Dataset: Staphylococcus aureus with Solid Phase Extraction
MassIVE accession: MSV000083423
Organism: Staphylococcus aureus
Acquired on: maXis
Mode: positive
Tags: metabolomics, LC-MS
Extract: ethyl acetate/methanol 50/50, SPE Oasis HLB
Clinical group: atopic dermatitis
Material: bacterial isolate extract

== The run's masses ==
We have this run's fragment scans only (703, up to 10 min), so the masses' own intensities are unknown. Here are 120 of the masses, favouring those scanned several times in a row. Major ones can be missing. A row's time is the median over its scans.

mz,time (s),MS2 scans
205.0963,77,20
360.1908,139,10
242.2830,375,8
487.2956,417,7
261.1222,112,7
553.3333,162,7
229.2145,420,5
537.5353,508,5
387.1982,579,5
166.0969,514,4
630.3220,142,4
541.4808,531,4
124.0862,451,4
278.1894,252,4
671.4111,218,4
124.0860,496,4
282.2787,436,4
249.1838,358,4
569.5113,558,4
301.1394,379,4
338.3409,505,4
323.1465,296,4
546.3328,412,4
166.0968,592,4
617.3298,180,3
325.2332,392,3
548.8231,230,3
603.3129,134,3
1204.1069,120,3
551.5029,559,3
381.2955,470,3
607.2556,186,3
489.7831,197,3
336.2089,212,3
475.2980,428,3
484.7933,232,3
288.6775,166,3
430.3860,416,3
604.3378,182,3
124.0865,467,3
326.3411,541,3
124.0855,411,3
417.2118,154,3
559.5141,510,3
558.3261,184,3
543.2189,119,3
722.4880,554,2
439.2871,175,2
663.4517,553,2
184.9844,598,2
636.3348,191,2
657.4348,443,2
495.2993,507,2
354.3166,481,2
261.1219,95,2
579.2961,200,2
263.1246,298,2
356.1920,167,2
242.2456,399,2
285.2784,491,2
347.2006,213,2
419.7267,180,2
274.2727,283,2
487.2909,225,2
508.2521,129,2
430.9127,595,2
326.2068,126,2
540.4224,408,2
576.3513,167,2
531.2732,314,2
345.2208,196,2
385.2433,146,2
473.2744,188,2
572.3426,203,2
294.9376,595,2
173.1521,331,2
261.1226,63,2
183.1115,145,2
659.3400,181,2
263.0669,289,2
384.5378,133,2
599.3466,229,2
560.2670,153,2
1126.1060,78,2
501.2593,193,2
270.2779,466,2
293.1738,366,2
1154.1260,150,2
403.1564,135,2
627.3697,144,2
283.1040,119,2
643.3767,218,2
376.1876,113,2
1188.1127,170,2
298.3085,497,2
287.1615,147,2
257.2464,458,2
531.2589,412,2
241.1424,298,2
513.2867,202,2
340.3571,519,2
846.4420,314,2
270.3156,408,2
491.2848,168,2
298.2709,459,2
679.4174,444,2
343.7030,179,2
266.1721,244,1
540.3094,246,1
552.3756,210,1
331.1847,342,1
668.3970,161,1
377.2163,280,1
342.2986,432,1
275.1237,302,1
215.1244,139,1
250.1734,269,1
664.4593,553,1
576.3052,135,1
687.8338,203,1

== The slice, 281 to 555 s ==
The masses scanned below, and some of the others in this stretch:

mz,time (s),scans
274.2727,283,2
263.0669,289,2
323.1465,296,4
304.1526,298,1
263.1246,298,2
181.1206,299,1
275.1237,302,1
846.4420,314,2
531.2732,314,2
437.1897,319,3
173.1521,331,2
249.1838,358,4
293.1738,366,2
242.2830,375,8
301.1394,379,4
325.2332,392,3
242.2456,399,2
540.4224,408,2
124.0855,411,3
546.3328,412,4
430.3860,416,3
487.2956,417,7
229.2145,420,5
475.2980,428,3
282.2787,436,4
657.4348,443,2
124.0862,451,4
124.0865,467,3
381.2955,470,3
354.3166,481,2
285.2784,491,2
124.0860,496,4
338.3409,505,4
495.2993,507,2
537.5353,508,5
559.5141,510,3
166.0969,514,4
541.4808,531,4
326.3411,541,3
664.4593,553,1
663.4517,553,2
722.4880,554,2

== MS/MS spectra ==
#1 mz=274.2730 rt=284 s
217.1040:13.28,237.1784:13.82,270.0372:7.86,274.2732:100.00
Ion formula probably C16H36NO2+.

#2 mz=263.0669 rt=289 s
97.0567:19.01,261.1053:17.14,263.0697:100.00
Ion formula probably C15H12NaO3+. This ion alone may not settle the call.

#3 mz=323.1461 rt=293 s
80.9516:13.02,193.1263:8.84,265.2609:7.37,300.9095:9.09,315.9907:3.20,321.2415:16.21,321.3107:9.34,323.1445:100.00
Ion formula probably C15H24NaO6+. This scan alone may not settle the call.

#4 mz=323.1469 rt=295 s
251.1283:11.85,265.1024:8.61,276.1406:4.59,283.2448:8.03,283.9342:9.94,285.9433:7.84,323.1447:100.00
Ion formula probably C15H24NaO6+. This scan alone may not settle the call.

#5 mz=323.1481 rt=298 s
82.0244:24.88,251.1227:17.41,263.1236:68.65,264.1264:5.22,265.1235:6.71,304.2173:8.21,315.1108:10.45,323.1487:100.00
Ion formula probably C15H24NaO6+. This scan alone may not settle the call. (p = 0.79).
Ranked candidates for C15H24O6 [M+Na]+:
CC(=O)OCCC(C)(COC(C)=O)C1(C)OC(=O)CC1C: 0.19
CC(=O)OC1CCC(=O)COC1(C)CCCC(C)C(=O)O: 0.04
none of these: 0.77

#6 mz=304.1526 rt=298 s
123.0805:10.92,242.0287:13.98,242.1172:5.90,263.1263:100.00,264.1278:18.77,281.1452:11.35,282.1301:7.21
Ranked ion formulas (unconfirmed): C17H22NO4+ 0.45. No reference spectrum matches.

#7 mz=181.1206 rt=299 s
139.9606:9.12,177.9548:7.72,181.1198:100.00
The ion is C9H18NaO2+. This ion alone may not settle the call.

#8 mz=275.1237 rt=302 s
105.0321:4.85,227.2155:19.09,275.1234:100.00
The ion is C14H20NaO4+. This ion alone may not settle the call.

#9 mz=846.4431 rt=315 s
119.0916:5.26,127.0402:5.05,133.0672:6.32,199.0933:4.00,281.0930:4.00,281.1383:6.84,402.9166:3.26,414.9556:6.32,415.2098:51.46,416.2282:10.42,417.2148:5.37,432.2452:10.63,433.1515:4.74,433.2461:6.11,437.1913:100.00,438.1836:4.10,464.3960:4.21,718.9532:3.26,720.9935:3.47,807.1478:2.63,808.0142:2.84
Ion formula probably C48H64NO12+. This ion alone may not settle the call. (p = 0.75)

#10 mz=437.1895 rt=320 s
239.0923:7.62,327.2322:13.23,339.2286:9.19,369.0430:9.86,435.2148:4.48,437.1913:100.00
Ion formula probably C24H30NaO6+. This ion alone may not settle the call.

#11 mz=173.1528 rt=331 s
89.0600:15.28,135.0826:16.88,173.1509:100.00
The ion is C10H21O2+. This scan alone may not settle the call.

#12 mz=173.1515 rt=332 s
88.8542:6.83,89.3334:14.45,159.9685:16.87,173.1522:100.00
Ion formula probably C10H21O2+. This scan alone may not settle the call.

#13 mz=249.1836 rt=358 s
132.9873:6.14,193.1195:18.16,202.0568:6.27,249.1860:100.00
Neutral losses: C4H8 to 193.1195. Ion formula probably C16H25O2+. (p = 0.51)

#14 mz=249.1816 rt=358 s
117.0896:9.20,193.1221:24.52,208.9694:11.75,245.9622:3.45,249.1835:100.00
Ion formula probably C16H25O2+. This scan alone may not settle the call. (p = 0.83)

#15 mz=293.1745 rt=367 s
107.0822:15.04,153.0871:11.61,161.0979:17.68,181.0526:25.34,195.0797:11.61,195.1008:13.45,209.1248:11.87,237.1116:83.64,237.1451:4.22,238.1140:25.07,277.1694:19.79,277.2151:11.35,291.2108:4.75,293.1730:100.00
Neutral losses: C4H8 to 237.1116. Ion formula probably C17H25O4+. This scan alone may not settle the call.

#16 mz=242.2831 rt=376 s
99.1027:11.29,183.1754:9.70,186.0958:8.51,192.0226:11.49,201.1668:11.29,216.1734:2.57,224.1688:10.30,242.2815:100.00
Ion formula probably C16H36N+.

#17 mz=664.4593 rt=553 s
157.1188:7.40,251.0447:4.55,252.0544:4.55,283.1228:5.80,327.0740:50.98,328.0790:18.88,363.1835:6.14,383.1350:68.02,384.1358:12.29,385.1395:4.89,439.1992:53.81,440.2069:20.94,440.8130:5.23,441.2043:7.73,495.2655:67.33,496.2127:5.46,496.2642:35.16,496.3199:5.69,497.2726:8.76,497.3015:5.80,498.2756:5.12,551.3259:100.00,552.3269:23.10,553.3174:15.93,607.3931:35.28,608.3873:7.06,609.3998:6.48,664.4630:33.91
Ion formula probably C42H64O4P+. The selected precursor is its M+1 isotope peak. (p = 0.88)

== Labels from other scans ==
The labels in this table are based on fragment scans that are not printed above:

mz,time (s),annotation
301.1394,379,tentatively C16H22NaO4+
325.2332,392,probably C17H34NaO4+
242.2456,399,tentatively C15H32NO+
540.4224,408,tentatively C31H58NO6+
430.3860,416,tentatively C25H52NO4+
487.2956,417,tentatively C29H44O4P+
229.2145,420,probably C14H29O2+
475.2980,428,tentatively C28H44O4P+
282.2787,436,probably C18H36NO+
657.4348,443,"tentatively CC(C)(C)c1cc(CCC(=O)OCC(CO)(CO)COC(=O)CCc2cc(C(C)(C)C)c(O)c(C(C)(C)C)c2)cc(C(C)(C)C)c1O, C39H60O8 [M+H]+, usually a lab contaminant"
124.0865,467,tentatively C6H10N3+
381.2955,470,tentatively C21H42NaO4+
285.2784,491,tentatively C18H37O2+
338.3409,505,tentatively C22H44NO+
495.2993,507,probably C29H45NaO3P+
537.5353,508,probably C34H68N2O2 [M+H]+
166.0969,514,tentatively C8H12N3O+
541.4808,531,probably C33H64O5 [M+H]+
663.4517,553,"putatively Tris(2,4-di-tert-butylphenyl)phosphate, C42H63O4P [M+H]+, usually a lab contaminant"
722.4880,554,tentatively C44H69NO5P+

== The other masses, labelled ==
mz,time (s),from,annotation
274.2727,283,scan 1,tentatively C16H36NO2+
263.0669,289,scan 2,tentatively C15H12NaO3+
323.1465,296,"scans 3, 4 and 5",tentatively C15H24NaO6+
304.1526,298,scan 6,not assigned
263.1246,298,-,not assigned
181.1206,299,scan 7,probably C9H18NaO2+
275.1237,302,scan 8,probably C14H20NaO4+
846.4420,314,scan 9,tentatively C48H64NO12+
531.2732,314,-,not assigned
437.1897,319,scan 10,tentatively C24H30NaO6+
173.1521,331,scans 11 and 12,probably C10H21O2+
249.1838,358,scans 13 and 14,tentatively C16H25O2+
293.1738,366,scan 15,tentatively C17H25O4+
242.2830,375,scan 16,tentatively C16H36N+
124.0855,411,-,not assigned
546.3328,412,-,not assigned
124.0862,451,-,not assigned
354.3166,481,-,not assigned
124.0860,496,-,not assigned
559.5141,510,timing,probably [M+Na]+ of the molecule that gives 537.5353 (C34H68N2O2)
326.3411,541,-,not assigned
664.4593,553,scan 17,perhaps an isotope peak of C42H64O4P+

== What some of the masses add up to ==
- At 508 s, 2 masses probably come from one molecule, C34H68N2O2: 537.5353 [M+H]+ and 559.5141 [M+Na]+.